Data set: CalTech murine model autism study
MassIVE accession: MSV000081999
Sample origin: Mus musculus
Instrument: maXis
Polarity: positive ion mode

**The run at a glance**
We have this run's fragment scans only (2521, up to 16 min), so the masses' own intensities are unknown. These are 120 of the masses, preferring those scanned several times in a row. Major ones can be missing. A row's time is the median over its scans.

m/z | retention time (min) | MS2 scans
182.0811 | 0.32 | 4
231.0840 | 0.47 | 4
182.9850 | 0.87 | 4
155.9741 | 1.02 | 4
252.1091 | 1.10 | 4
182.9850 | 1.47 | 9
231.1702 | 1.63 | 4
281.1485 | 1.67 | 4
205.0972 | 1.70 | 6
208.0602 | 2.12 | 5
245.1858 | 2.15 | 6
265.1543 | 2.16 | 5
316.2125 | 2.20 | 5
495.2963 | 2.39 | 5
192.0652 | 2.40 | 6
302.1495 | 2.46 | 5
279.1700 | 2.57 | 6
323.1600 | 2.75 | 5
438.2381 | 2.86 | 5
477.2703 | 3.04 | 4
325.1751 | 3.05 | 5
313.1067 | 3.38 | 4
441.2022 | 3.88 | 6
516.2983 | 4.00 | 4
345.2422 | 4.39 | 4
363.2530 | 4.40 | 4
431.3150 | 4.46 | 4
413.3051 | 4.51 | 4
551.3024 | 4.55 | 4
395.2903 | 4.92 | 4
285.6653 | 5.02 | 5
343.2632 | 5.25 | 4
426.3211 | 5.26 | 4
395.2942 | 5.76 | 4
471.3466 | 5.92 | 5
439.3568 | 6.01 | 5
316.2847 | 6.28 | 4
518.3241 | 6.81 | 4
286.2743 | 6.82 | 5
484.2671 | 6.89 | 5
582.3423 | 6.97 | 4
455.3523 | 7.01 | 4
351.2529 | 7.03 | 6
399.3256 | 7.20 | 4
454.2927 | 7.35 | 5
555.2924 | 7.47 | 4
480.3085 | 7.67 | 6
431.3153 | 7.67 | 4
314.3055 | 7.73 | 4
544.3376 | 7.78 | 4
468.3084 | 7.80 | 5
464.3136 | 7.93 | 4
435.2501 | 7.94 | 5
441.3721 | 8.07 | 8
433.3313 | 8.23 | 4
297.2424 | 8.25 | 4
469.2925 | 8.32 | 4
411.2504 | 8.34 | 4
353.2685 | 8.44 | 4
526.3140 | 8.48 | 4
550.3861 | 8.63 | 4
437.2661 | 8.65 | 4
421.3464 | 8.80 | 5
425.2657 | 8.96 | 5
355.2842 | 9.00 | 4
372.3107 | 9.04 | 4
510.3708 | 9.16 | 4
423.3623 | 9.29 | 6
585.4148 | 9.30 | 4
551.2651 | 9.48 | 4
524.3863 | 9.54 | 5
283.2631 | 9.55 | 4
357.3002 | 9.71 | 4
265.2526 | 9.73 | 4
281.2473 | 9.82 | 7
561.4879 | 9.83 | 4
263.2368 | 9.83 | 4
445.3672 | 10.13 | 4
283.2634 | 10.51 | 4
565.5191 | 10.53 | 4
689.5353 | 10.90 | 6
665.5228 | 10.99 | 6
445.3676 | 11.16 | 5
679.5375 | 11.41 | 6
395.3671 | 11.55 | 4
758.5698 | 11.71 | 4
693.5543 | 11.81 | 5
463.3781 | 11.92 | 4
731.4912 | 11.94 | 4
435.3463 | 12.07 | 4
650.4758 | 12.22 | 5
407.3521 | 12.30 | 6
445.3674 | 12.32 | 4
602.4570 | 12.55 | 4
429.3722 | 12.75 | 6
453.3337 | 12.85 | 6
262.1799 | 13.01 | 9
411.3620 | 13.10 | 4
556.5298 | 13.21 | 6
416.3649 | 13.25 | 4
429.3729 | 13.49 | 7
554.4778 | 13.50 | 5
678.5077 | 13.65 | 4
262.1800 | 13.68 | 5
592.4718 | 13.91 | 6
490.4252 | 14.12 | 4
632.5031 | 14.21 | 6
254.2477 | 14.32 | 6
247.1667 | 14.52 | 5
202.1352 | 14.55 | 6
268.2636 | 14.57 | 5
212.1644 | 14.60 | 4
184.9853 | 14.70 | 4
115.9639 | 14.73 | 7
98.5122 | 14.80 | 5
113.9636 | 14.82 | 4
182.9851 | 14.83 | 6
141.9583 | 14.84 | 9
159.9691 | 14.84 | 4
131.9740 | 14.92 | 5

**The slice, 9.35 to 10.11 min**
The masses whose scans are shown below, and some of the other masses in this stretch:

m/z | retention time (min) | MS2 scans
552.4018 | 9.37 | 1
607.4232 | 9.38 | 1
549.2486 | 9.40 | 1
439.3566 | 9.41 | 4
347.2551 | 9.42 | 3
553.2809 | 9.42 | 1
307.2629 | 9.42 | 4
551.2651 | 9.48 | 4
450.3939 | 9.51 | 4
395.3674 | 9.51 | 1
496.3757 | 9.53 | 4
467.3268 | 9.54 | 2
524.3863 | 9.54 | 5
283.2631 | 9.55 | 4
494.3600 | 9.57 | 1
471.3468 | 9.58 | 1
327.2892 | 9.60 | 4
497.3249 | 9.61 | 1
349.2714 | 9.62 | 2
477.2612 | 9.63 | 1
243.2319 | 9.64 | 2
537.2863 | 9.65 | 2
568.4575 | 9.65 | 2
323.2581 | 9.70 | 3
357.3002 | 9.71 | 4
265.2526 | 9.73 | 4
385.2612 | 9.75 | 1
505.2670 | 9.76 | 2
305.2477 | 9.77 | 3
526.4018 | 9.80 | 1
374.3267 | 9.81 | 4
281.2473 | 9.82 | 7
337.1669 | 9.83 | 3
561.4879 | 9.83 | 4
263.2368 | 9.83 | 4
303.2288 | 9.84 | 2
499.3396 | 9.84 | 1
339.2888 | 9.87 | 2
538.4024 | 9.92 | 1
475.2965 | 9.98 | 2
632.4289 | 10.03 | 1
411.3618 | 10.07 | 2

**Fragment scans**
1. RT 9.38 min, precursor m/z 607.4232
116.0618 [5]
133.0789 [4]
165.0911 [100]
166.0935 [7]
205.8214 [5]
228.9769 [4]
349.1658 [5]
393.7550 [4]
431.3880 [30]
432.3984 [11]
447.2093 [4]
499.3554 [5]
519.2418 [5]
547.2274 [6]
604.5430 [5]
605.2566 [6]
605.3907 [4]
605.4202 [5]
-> Ion formula probably C35H59O8+. A better scan would help confirm this. Estimated probability 0.68.
Annotated peaks:
  431.3880 C29H51O2+
  165.0911 C10H13O2+
Chance of each structure for C35H58O8 [M+H]+:
  Cc1c(C)c2c(c(C)c1OC1OC(C(=O)O)C(O)C(O)C1O)CCC(C)(CCCC(C)CCCC(C)CCCC(C)C)O2 (in silico), p=12%
  not listed, p=88%

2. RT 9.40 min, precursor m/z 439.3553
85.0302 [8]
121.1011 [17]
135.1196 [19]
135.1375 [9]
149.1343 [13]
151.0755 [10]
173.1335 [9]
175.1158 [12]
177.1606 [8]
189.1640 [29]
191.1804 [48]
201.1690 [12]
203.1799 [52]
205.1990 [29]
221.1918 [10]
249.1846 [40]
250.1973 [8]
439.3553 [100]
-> Ion formula C30H47O2+; adduct and structure open. A better scan would help confirm this.

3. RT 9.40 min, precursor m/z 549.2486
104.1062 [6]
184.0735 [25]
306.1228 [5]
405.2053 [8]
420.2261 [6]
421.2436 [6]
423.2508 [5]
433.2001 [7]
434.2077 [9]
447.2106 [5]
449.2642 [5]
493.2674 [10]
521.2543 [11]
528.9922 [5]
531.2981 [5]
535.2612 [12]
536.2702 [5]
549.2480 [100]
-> Losses from the precursor: CO to 521.2543. Fragments with one fitting formula: 104.1062 C5H14NO+. Often a marker: 104.1062 (choline); isomers are possible.

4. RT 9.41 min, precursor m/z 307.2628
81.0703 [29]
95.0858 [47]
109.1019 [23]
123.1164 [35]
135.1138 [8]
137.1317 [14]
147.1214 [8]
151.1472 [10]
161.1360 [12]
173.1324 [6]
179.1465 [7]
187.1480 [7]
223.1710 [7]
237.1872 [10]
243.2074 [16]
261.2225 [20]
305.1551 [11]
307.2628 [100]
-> A weak lead: FA 18:3 ethyl ester, C20H34O2, [M+H]+. Estimated probability 0.58.
Annotated peaks:
  307.2628 C20H35O2+ (precursor)
  151.1472 C11H19+
  137.1317 C10H17+
  123.1164 C9H15+
  109.1019 C8H13+
  95.0858 C7H11+
  81.0703 C6H9+

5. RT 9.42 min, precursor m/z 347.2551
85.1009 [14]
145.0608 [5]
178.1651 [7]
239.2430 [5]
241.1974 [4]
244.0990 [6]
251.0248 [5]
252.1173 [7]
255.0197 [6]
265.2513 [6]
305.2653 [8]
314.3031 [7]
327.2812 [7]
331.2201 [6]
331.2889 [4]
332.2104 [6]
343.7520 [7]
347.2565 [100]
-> Fragments with one fitting formula: 145.0608 C5H9N2O3+, 85.1009 C6H13+.

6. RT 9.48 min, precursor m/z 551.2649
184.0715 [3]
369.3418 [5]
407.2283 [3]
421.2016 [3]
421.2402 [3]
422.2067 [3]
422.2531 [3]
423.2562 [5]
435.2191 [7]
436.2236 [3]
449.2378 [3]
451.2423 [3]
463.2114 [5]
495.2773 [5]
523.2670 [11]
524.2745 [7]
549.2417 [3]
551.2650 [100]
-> Ion formula probably C33H35N4O4+.

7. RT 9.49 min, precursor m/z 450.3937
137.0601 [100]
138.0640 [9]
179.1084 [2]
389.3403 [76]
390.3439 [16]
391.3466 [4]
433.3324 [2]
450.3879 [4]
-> Candidate ion formulas, none certain: C28H52NO3+, score 0.76. If right, neutral C28H51NO3, [M+H]+. Under C28H52NO3+: assigned product ions: 389.3403 C26H45O2+, 137.0601 C8H9O2+.

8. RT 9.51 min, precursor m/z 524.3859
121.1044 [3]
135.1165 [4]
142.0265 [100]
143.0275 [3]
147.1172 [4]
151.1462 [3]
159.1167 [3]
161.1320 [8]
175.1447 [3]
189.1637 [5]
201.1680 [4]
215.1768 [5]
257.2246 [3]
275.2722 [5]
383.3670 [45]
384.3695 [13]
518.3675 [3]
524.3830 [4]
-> Likely formula C30H54NO4P ([M+H]+, ion C30H55NO4P+). Estimated probability 0.87. Likely class: Steroids and steroid derivatives.
Annotated peaks:
  524.3830 C30H55NO4P+ (precursor)
  383.3670 C28H47+
  275.2722 C20H35+
  189.1637 C14H21+
  161.1320 C12H17+
  147.1172 C11H15+
  142.0265 C2H9NO4P+
  135.1165 C10H15+
Chance of each structure for C30H54NO4P [M+H]+:
  CC(C)C(C)CCC(C)C1CCC2C3CC=C4CC(OP(=O)(O)OCCN)CCC4(C)C3CCC12C (in silico), p=9%
  CC(C)CCCCC(C)C1CCC2C3CC=C4CC(OP(=O)(O)OCCN)CCC4(C)C3CCC12C (in silico), p=4%
  not listed, p=87%

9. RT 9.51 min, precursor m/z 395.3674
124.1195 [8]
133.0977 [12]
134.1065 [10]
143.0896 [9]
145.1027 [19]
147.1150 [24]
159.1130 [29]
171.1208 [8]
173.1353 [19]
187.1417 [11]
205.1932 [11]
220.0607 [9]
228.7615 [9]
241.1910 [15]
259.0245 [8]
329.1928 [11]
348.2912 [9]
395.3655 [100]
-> Ion formula probably C29H47+. A better scan would help confirm this. Much of the strong signal is not assigned to this ion.

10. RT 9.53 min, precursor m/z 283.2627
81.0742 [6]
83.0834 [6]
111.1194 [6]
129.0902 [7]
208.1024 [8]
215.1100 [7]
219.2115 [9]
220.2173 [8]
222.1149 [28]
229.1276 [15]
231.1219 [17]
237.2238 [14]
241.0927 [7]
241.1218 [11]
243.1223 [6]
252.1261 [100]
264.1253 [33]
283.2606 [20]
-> Ion formula probably C18H35O2+. Much of the strong signal is not assigned to this ion.

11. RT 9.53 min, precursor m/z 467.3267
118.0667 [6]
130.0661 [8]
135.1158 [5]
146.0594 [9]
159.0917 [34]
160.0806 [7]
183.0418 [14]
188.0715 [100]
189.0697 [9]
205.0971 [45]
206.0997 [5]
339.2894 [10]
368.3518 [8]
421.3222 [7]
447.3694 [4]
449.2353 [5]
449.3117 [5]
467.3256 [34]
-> Ion formula C29H43N2O3+; adduct and structure open.

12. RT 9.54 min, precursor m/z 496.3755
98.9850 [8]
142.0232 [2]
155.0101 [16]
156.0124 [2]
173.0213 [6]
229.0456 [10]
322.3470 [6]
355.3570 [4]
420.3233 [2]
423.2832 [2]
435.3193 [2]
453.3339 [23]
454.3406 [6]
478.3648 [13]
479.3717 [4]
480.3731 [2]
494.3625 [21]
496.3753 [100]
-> A weak lead: LPE O-20:0, C25H54NO6P, [M+H]+. Estimated probability 0.64.
Annotated peaks:
  496.3753 C25H55NO6P+ (precursor)
  478.3648 C25H53NO5P+
  453.3339 C23H50O6P+
  420.3233 C22H47NO4P+
  355.3570 C23H47O2+
  322.3470 C22H44N+
  173.0213 C3H10O6P+
  155.0101 C3H8O5P+
  98.9850 H4O4P+

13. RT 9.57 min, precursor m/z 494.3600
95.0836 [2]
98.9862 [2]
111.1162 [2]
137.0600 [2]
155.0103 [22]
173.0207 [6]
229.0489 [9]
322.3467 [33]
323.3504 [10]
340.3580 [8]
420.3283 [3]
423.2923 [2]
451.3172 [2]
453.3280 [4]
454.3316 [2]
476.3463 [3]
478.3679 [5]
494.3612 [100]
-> A weak lead: LPE O-20:1, C25H52NO6P, [M+H]+. Estimated probability 0.55.
Annotated peaks:
  494.3612 C25H53NO6P+ (precursor)
  451.3172 C23H48O6P+
  340.3580 C22H46NO+
  322.3467 C22H44N+
  173.0207 C3H10O6P+
  155.0103 C3H8O5P+
  137.0600 C8H9O2+
  111.1162 C8H15+

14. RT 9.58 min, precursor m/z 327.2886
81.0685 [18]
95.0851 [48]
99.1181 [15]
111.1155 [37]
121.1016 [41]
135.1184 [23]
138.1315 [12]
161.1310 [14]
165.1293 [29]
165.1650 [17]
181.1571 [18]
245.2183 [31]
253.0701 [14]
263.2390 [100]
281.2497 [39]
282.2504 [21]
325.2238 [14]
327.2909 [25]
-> Likely formula C20H38O3 ([M+H]+, ion C20H39O3+).

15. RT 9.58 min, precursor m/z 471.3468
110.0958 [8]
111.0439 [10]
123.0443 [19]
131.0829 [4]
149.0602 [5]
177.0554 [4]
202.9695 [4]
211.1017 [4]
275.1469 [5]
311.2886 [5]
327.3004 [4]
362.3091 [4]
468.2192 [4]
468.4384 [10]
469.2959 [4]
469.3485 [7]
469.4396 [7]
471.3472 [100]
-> Ion formula C30H47O4+; adduct and structure open.

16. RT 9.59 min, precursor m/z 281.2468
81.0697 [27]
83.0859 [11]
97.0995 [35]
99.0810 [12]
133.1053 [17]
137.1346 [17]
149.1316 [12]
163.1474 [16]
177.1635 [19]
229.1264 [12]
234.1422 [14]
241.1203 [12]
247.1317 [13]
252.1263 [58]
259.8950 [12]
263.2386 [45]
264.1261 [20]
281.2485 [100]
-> Ion formula probably C18H33O2+. Much of the strong signal is not assigned to this ion.

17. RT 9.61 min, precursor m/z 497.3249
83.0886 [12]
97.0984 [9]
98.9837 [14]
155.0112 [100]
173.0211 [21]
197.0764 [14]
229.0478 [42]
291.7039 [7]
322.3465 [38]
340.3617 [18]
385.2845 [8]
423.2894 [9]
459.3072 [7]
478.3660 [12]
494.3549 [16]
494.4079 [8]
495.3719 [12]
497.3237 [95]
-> Ion formula C24H50O8P+; adduct and structure open. A better scan would help confirm this.

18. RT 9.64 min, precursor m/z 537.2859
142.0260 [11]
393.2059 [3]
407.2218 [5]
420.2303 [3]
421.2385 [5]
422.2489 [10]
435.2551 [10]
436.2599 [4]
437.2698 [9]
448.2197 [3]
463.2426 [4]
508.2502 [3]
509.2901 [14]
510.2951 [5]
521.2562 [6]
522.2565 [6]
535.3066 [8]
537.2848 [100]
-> Likely formula C33H36N4O3 ([M+H]+, ion C33H37N4O3+). Estimated probability 0.78. Likely class: Tetrapyrroles and derivatives.
Annotated peaks:
  537.2848 C33H37N4O3+ (precursor)
  509.2901 C32H37N4O2+
  437.2698 C29H33N4+
  422.2489 C30H32NO+
  421.2385 C28H29N4+
  407.2218 C27H27N4+
  393.2059 C26H25N4+

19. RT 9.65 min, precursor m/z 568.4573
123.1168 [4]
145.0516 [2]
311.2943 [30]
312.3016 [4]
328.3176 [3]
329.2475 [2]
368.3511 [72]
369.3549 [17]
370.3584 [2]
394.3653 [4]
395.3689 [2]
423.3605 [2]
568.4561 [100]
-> Likely formula C33H61NO6 ([M+H]+, ion C33H62NO6+). Estimated probability 0.83.
Annotated peaks:
  568.4561 C33H62NO6+ (precursor)
  368.3511 C23H46NO2+
  311.2943 C20H39O2+
  123.1168 C9H15+
Chance of each structure for C33H61NO6 [M+H]+:
  CCCCCCCCCCCCCCCCCC(=O)OCCN1C(C)(C)CC(OC(=O)CCC(=O)O)CC1(C)C (in silico), p=21%
  not listed, p=79%

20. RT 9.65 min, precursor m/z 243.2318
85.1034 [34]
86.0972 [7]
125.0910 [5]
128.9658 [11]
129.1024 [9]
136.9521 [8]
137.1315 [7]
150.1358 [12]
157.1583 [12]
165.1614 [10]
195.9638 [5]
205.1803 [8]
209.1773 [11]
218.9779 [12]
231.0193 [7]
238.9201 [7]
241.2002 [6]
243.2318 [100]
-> Fragments with one fitting formula: 157.1583 C10H21O+.

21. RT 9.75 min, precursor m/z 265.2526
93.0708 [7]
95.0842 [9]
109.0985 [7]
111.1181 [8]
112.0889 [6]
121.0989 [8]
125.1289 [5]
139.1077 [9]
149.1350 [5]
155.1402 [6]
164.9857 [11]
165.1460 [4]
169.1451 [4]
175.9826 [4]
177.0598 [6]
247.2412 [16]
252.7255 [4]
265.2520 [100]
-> Ion formula C18H33O+; adduct and structure open. Possibly formed in the source.

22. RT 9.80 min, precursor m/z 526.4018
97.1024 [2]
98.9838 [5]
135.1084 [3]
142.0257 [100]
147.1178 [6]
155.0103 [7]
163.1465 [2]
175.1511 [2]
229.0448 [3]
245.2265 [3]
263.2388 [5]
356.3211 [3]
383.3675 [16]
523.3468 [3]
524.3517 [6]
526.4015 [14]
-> Ion formula probably C30H57NO4P+. A better scan would help confirm this. Estimated probability 0.79.
Annotated peaks:
  526.4015 C30H57NO4P+ (precursor)
  383.3675 C28H47+
  142.0257 C2H9NO4P+
  98.9838 H4O4P+

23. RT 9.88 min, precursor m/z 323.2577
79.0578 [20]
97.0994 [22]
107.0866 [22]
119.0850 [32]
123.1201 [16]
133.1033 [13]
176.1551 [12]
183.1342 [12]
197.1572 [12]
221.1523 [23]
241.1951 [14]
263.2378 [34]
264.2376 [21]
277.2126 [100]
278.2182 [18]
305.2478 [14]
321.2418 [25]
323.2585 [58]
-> Ion formula C20H35O3+; adduct and structure open. Much of the strong signal is not assigned to this ion.

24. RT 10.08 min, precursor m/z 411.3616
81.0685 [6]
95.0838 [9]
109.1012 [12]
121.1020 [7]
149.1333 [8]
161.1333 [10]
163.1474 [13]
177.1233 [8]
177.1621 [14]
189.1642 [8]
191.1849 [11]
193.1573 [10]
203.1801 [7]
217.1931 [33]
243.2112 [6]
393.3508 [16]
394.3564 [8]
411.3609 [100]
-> Ion formula C29H47O+; adduct and structure open.

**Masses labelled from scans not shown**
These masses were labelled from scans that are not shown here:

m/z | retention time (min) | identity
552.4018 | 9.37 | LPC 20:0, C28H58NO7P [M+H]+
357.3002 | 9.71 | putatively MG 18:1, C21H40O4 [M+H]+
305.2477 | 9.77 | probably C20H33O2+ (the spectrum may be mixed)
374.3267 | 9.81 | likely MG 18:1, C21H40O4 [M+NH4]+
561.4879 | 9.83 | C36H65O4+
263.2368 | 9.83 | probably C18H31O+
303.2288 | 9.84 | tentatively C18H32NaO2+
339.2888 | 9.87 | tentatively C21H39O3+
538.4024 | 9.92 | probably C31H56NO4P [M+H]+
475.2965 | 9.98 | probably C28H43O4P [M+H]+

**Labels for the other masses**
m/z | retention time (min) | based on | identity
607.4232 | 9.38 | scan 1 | tentatively C35H59O8+
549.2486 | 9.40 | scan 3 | unknown
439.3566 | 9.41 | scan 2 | probably C30H47O2+
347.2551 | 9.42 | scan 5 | unknown
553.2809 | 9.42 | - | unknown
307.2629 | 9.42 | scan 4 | tentatively FA 18:3 ethyl ester, C20H34O2 [M+H]+
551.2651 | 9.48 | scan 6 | tentatively C33H35N4O4+
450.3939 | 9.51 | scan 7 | unknown
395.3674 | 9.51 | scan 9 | tentatively C29H47+ (the spectrum may be mixed)
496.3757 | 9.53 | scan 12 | tentatively LPE O-20:0, C25H54NO6P [M+H]+
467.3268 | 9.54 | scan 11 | probably C29H43N2O3+
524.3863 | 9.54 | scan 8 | probably C30H54NO4P [M+H]+
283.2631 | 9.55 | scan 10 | tentatively C18H35O2+ (the spectrum may be mixed)
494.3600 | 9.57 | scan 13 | tentatively LPE O-20:1, C25H52NO6P [M+H]+
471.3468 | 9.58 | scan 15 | probably C30H47O4+
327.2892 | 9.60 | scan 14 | probably C20H38O3 [M+H]+
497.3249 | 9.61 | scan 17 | probably C24H50O8P+
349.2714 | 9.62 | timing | probably [M+Na]+ of the molecule that gives 327.2892 (C20H38O3)
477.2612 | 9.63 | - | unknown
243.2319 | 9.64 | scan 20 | unknown
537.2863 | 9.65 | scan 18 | probably C33H36N4O3 [M+H]+
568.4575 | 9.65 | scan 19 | probably C33H61NO6 [M+H]+
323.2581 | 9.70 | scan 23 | probably C20H35O3+ (the spectrum may be mixed)
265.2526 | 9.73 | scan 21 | probably C18H33O+
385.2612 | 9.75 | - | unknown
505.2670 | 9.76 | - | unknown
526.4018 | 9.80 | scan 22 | tentatively C30H57NO4P+
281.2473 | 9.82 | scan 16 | tentatively C18H33O2+ (the spectrum may be mixed)
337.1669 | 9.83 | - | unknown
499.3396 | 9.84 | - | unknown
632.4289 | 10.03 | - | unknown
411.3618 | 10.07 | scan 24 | probably C29H47O+

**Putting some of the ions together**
- At 9.60 min, 2 masses probably come from one molecule, C20H38O3: 327.2892 [M+H]+ and 349.2714 [M+Na]+.